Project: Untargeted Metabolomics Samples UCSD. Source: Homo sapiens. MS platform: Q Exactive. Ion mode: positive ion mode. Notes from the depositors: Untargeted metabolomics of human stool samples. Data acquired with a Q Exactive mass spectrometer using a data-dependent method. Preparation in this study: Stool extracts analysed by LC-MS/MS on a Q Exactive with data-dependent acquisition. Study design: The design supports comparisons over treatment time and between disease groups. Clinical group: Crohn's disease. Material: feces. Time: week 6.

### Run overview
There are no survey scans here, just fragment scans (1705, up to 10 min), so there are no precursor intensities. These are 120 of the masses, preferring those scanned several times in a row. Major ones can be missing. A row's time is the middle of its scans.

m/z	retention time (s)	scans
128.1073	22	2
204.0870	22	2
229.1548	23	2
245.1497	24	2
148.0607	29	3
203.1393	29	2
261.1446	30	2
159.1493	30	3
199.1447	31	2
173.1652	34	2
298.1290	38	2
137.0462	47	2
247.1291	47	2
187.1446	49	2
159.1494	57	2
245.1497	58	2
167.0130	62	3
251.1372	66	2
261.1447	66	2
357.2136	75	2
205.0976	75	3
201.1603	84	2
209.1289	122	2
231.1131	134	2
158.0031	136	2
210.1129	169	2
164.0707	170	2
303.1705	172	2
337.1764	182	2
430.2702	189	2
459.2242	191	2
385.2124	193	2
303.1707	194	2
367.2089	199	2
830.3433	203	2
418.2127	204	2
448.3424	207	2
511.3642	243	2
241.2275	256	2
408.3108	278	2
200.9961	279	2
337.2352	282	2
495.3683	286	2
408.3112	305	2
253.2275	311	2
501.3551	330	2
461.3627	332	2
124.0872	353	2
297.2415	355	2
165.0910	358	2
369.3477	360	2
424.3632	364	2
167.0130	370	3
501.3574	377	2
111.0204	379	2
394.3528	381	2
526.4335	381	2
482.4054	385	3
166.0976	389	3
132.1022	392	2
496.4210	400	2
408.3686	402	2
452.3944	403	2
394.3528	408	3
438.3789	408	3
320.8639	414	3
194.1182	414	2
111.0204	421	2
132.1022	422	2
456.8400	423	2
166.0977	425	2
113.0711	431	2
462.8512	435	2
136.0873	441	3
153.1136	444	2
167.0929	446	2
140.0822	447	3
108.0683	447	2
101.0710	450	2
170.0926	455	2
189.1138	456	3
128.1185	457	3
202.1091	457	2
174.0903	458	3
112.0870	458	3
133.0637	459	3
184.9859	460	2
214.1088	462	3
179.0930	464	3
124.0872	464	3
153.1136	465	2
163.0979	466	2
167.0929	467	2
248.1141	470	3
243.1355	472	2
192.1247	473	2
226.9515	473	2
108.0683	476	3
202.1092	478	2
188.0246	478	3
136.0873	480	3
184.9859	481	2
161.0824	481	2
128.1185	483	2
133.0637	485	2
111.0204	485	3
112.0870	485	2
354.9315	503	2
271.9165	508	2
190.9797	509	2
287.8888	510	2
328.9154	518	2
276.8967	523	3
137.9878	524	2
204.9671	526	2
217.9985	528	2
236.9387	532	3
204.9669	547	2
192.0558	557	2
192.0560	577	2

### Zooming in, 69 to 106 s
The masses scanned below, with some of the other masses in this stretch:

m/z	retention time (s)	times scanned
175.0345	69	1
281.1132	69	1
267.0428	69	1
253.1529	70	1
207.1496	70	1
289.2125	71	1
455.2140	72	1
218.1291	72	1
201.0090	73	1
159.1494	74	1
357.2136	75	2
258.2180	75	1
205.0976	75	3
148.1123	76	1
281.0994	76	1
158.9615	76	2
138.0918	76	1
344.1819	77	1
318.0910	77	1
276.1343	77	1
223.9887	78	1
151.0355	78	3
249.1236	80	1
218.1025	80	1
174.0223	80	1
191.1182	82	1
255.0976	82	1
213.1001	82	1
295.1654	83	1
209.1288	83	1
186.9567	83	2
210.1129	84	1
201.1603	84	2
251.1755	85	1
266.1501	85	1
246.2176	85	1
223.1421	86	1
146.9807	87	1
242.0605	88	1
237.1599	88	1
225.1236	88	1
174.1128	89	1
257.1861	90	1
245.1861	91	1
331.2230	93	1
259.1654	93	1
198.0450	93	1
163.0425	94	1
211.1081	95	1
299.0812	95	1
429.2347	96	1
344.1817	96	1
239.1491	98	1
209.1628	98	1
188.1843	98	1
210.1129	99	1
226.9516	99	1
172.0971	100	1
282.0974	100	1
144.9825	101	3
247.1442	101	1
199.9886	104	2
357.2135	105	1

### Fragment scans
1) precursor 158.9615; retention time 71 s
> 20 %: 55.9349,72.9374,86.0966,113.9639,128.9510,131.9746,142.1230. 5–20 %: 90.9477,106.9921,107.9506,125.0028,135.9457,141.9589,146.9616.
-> Reads as salt cluster ion.

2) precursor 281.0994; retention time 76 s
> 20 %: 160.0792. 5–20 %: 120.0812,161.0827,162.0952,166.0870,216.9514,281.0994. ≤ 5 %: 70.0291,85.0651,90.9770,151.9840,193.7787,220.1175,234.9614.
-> The ion is C10H13N6O4+. This scan alone may not settle the call. Some main peaks are unassigned, so the spectrum may be mixed.

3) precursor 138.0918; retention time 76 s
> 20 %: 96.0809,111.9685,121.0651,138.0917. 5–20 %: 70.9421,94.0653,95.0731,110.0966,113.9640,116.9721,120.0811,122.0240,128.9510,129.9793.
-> The ion is C8H12NO+. This scan alone may not settle the call.

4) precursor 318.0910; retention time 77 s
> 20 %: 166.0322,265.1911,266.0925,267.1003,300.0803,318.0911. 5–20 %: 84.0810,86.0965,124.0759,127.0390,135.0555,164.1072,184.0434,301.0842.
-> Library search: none. No confident formula. Losses from the precursor: H2O to 300.0803. Small ions: 164.1072 C10H14NO+, 127.0390 C6H7O3+, 124.0759 C7H10NO+, 86.0965 C5H12N+, 84.0810 C5H10N+.

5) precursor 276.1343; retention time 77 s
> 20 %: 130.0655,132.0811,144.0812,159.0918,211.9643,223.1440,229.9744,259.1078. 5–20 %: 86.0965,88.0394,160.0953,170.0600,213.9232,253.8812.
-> Likely tryptophylalanine, CC(NC(=O)C(N)Cc1c[nH]c2ccccc12)C(=O)O or a close isomer (C14H17N3O3, [M+H]+).
Peaks:
  86.0965 C5H12N+
  88.0394 C3H6NO2+
  130.0655 C9H8N+
  132.0811 C9H10N+
  144.0812 C10H10N+
  159.0918 C10H11N2+
  170.0600 C11H8NO+
  259.1078 C14H15N2O3+

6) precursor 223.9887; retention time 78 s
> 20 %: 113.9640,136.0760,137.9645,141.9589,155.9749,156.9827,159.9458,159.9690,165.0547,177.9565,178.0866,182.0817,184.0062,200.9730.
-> Reads as inorganic or metal-containing ion.

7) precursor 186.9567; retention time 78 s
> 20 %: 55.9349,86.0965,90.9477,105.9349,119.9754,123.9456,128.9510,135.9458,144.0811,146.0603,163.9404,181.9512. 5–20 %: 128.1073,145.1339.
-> Reads as inorganic or metal-containing ion.

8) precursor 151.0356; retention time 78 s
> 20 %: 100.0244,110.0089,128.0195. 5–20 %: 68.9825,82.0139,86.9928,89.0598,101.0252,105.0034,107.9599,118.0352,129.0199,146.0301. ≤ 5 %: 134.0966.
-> Probably not a sample metabolite as such: magnesium adduct ion, MgC5H7N2O2+.

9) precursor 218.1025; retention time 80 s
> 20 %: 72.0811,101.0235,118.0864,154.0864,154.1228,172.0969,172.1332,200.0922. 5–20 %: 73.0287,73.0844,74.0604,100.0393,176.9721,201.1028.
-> [M+H]+ of C9H15NO5, probably 2-(3-carboxypropanoylamino)-3-methylbutanoic acid, CC(C)C(NC(=O)CCC(=O)O)C(=O)O. Class: Carboxylic acids and derivatives.
Candidates for C9H15NO5 [M+H]+, with the chance of each:
  2-(3-carboxypropanoylamino)-3-methylbutanoic acid, CC(C)C(NC(=O)CCC(=O)O)C(=O)O: 0.70
  other: 0.30
Peaks:
  72.0811 C4H10N+ valine immonium
  73.0287 C3H5O2+
  74.0604 C3H8NO+
  100.0393 C4H6NO2+
  101.0235 C4H5O3+
  118.0864 C5H12NO2+
  154.0864 C8H12NO2+
  172.0969 C8H14NO3+
  200.0922 C9H14NO4+

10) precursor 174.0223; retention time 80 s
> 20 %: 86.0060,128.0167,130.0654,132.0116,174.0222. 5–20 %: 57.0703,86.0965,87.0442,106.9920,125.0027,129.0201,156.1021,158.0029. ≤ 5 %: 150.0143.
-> Likely formula C6H7NO3S ([M+H]+, ion C6H8NO3S+).
Candidates for C6H7NO3S [M+H]+, with the chance of each:
  CC(=O)C1=NC(C(=O)O)CS1 (in silico): 0.16
  7-oxo-4-thia-1-azabicyclo[3.2.0]heptane-2-carboxylic acid, O=C(O)C1CSC2CC(=O)N21: 0.11
  7-oxo-4-thia-1-azabicyclo[3.2.0]heptane-3-carboxylic acid, O=C(O)C1CN2C(=O)CC2S1: 0.04
  other: 0.69
Peaks:
  86.0060 C3H4NS+
  87.0442 C4H7O2+
  128.0167 C5H6NOS+
  132.0116 C4H6NO2S+
  174.0222 C6H8NO3S+ (precursor)

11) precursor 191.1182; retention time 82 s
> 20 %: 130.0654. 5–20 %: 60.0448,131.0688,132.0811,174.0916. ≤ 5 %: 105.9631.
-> [M+H]+ of C11H14N2O, probably Tryptophanol, NC(CO)Cc1c[nH]c2ccccc12.
Candidates for C11H14N2O [M+H]+, with the chance of each:
  Tryptophanol, NC(CO)Cc1c[nH]c2ccccc12: 0.73
  other: 0.27
Peaks:
  60.0448 C2H6NO+
  130.0654 C9H8N+ indolylmethyl (quinolinium)
  132.0811 C9H10N+
  174.0916 C11H12NO+

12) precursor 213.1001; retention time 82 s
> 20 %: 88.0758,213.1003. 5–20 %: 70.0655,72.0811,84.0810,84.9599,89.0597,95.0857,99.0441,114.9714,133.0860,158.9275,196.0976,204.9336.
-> Elutes with scan 11, and the two masses fit one molecule, C11H14N2O, as [M+H]+ there and [M+Na]+ here. [M+Na]+ of C11H14N2O; best candidate, uncertain: Tryptophanol, NC(CO)Cc1c[nH]c2ccccc12. This ion alone may not settle the call.
Peaks:
  70.0655 C4H8N+
  72.0811 C4H10N+
  84.0810 C5H10N+
  88.0758 C4H10NO+
  95.0857 C7H11+
  196.0976 C11H13N2Na+•
  213.1003 C11H14N2NaO+ (precursor)

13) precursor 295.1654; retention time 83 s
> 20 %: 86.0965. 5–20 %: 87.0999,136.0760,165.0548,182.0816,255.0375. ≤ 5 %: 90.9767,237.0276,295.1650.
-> Tentatively H-Leu-Tyr-OH, CC(C)CC(N)C(=O)NC(Cc1ccc(O)cc1)C(=O)O or a related isomer (C15H22N2O4, [M+H]+). Class: Carboxylic acids and derivatives.
Peaks:
  86.0965 C5H12N+
  136.0760 C8H10NO+
  165.0548 C9H9O3+
  182.0816 C9H12NO3+
  295.1650 C15H23N2O4+ (precursor)

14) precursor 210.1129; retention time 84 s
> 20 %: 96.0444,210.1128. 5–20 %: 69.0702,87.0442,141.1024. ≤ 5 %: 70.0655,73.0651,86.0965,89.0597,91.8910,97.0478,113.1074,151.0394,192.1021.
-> Tentative composition C11H16NO3+.
Candidates for C11H15NO3 [M+H]+, with the chance of each:
  6-(4-oxo-1-pyridinyl)hexanoic acid, O=C(O)CCCCCn1ccc(=O)cc1: 0.11
  6-pyridin-3-yloxyhexanoic acid, O=C(O)CCCCCOc1cccnc1: 0.05
  other: 0.84
Peaks:
  69.0702 C5H9+
  70.0655 C4H8N+
  86.0965 C5H12N+
  87.0442 C4H7O2+
  96.0444 C5H6NO+
  151.0394 C8H7O3+
  192.1021 C11H14NO2+
  210.1128 C11H16NO3+ (precursor)

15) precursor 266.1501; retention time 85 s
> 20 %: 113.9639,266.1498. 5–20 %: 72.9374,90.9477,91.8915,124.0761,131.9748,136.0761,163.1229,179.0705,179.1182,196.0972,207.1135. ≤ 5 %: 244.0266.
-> The ion is C13H20N3O3+. This ion alone may not settle the call. Some main peaks are unassigned, so the spectrum may be mixed.

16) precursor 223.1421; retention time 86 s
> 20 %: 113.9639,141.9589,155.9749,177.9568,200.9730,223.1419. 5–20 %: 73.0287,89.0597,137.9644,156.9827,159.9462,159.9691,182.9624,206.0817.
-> The ion is C10H20N2NaO2+. This ion alone may not settle the call. Some main peaks are unassigned, so the spectrum may be mixed.

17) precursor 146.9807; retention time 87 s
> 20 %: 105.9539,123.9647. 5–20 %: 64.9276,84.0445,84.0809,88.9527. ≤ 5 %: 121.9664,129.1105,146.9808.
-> Reads as inorganic or metal-containing ion. This scan alone may not settle the call.

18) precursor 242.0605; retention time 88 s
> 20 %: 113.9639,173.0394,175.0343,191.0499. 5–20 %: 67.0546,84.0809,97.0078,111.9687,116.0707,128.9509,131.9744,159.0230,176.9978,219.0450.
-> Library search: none. No confident formula. Small ions: 116.0707 C5H10NO2+, 84.0809 C5H10N+, 67.0546 C5H7+.

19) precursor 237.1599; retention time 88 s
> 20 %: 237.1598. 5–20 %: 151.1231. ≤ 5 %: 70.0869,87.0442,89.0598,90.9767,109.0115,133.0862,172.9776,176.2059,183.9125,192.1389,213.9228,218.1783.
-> The ion is C13H21N2O2+. This scan alone may not settle the call.
Peaks:
  87.0442 C4H7O2+
  151.1231 C9H15N2+
  192.1389 C12H18NO+
  237.1598 C13H21N2O2+ (precursor)

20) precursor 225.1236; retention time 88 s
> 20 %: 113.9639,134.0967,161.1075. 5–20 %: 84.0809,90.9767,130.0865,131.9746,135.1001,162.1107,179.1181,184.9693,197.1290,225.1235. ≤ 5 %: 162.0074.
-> Likely formula C11H16N2O3 ([M+H]+, ion C11H17N2O3+).
Peaks:
  84.0809 C5H10N+
  130.0865 C6H12NO2+
  134.0967 C9H12N+
  161.1075 C10H13N2+
  179.1181 C10H15N2O+
  197.1290 C10H17N2O2+
  225.1235 C11H17N2O3+ (precursor)

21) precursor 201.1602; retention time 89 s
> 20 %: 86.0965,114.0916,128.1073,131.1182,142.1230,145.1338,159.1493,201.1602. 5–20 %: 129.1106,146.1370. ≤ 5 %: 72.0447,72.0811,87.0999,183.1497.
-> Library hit: C(C)(=O)NCCCCCNC(=O)CC; C10H20N2O2; [M+H]+. Isomers are not excluded.
Peaks:
  72.0447 C3H6NO+
  72.0811 C4H10N+
  86.0965 C5H12N+
  114.0916 C6H12NO+
  128.1073 C7H14NO+
  131.1182 C6H15N2O+
  142.1230 C8H16NO+
  145.1338 C7H17N2O+
  159.1493 C8H19N2O+
  183.1497 C10H19N2O+
  201.1602 C10H21N2O2+ (precursor)

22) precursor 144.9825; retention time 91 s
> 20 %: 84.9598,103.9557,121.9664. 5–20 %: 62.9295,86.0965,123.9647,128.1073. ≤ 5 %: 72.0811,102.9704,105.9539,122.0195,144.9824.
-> Reads as inorganic or metal-containing ion.

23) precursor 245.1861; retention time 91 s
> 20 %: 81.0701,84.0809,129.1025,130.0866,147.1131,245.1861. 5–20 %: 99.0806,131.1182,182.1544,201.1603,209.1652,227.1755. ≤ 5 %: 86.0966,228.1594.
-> [M+H]+ of C12H24N2O3; best candidate, uncertain: 6-amino-2-(hexanoylamino)hexanoic acid, CCCCCC(=O)NC(CCCCN)C(=O)O.
Candidates for C12H24N2O3 [M+H]+, with the chance of each:
  6-amino-2-(hexanoylamino)hexanoic acid, CCCCCC(=O)NC(CCCCN)C(=O)O: 0.54
  2-amino-6-(hexanoylamino)hexanoic acid, CCCCCC(=O)NCCCCC(N)C(=O)O: 0.05
  other: 0.41
Peaks:
  81.0701 C6H9+
  84.0809 C5H10N+
  86.0966 C5H12N+
  99.0806 C6H11O+
  129.1025 C6H13N2O+
  130.0866 C6H12NO2+
  131.1182 C6H15N2O+
  147.1131 C6H15N2O2+
  182.1544 C11H20NO+
  201.1603 C10H21N2O2+
  209.1652 C12H21N2O+
  227.1755 C12H23N2O2+
  228.1594 C12H22NO3+
  245.1861 C12H25N2O3+ (precursor)

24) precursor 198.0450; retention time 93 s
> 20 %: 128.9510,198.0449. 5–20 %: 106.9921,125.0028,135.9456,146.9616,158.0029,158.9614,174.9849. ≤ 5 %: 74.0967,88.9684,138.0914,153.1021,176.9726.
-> Probably not a sample metabolite as such: iron adduct ion, FeC7H14N2O+.

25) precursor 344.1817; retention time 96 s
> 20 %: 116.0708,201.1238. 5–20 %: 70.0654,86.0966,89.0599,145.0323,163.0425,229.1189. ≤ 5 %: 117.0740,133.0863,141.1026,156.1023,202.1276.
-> Tentatively Asp-Ile-Pro, CCC(C)C(NC(=O)C(N)CC(=O)O)C(=O)N1CCCC1C(=O)O or a related isomer (C15H25N3O6, [M+H]+). Class: Carboxylic acids and derivatives.
Peaks:
  70.0654 C4H8N+
  86.0966 C5H12N+
  89.0599 C4H9O2+
  116.0708 C5H10NO2+
  133.0863 C6H13O3+
  156.1023 C8H14NO2+
  201.1238 C9H17N2O3+
  229.1189 C10H17N2O4+

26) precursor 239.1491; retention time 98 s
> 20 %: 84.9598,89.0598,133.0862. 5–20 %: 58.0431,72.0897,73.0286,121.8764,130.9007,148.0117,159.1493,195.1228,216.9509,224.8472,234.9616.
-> Likely pentaethylene glycol, OCCOCCOCCOCCOCCO or a close isomer (C10H22O6, [M+H]+).
Candidates for C10H22O6 [M+H]+, with the chance of each:
  pentaethylene glycol, OCCOCCOCCOCCOCCO: 0.44
  other: 0.56
Peaks:
  73.0286 C3H5O2+
  89.0598 C4H9O2+
  133.0862 C6H13O3+
  195.1228 C8H19O5+

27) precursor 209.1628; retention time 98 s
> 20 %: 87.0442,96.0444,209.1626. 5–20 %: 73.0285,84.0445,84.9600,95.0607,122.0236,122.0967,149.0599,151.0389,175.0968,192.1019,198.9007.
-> The ion is C10H22N2NaO+. This ion alone may not settle the call.

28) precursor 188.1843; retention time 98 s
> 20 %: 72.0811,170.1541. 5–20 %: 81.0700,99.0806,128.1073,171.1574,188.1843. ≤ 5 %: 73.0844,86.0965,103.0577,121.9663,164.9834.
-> Likely formula C10H22N2O ([M+H]+, ion C10H23N2O+). The selected precursor is its M+1 isotope peak.

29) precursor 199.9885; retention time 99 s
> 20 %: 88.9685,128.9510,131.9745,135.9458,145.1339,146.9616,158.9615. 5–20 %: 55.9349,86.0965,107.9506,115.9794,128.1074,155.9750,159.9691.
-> Reads as inorganic or metal-containing ion.

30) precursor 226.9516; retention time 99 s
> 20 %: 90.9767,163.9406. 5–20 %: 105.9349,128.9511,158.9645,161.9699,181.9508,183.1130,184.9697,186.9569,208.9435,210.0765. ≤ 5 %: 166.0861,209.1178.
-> Reads as salt cluster ion.

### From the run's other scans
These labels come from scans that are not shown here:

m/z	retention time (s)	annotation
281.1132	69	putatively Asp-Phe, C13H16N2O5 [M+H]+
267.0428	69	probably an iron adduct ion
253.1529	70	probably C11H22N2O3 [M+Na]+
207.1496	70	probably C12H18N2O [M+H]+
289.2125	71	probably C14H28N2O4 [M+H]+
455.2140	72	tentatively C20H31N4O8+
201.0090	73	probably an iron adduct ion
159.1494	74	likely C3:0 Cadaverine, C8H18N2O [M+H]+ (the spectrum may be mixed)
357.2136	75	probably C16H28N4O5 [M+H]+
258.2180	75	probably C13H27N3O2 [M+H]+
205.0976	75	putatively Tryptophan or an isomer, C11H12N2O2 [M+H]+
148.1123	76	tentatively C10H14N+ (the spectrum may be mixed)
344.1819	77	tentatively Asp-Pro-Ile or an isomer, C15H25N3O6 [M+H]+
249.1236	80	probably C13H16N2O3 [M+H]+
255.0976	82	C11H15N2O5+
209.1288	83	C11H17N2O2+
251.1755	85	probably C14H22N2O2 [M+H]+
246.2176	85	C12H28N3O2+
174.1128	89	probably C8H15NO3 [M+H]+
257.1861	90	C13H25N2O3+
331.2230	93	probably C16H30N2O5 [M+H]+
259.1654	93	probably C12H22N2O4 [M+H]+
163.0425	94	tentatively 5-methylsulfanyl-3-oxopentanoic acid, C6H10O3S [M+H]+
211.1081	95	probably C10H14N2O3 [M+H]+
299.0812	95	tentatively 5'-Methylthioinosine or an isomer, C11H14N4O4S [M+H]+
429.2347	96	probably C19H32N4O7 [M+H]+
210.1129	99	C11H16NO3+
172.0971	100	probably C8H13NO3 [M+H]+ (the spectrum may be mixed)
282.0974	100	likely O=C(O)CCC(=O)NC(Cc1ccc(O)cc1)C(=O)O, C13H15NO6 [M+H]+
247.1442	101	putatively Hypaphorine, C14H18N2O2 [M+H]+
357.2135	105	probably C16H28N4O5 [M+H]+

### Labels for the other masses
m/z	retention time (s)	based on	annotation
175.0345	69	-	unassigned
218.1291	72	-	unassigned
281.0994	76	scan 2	probably C10H13N6O4+ (the spectrum may be mixed)
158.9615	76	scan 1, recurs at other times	probably a salt cluster ion (perhaps background, or a peak's tail)
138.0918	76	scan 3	probably C8H12NO+
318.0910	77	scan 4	unassigned
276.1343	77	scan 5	likely tryptophylalanine or an isomer, C14H17N3O3 [M+H]+
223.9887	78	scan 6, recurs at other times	probably an inorganic or metal-containing ion (perhaps background, or a peak's tail)
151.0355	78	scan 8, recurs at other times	probably a magnesium adduct ion (perhaps background, or a peak's tail)
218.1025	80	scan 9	likely 2-(3-carboxypropanoylamino)-3-methylbutanoic acid, C9H15NO5 [M+H]+
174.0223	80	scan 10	probably C6H7NO3S [M+H]+
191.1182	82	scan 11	likely Tryptophanol, C11H14N2O [M+H]+
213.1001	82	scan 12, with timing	probably [M+Na]+ of the molecule that gives 191.1182 (likely Tryptophanol)
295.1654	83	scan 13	tentatively H-Leu-Tyr-OH or an isomer, C15H22N2O4 [M+H]+
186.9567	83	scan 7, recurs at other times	probably an inorganic or metal-containing ion (perhaps background, or a peak's tail)
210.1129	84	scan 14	tentatively C11H16NO3+
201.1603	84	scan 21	putatively CCC(=O)NCCCCCNC(C)=O, C10H20N2O2 [M+H]+
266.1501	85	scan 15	probably C13H20N3O3+ (the spectrum may be mixed)
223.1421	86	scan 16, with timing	probably [M+Na]+ of the molecule that gives 201.1603 (putatively CCC(=O)NCCCCCNC(C)=O)
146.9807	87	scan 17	probably an inorganic or metal-containing ion
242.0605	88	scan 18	unassigned
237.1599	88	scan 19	probably C13H21N2O2+
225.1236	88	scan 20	probably C11H16N2O3 [M+H]+
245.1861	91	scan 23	tentatively 6-amino-2-(hexanoylamino)hexanoic acid, C12H24N2O3 [M+H]+
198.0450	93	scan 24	probably an iron adduct ion
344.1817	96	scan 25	tentatively Asp-Ile-Pro or an isomer, C15H25N3O6 [M+H]+
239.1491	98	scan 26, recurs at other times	likely pentaethylene glycol or an isomer, C10H22O6 [M+H]+, usually a lab contaminant (perhaps background, or a peak's tail)
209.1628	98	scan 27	probably C10H22N2NaO+
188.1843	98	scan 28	perhaps an isotope peak of C10H23N2O+
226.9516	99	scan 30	probably a salt cluster ion
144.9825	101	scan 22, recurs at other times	probably an inorganic or metal-containing ion (perhaps background, or a peak's tail)
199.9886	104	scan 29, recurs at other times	probably an inorganic or metal-containing ion (perhaps background, or a peak's tail)

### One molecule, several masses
- At 82 s, 2 masses probably come from one molecule, likely Tryptophanol (C11H14N2O): 191.1182 [M+H]+ and 213.1001 [M+Na]+.
- At 84 s, 2 masses probably come from one molecule, putatively CCC(=O)NCCCCCNC(C)=O (C10H20N2O2): 201.1603 [M+H]+ and 223.1421 [M+Na]+.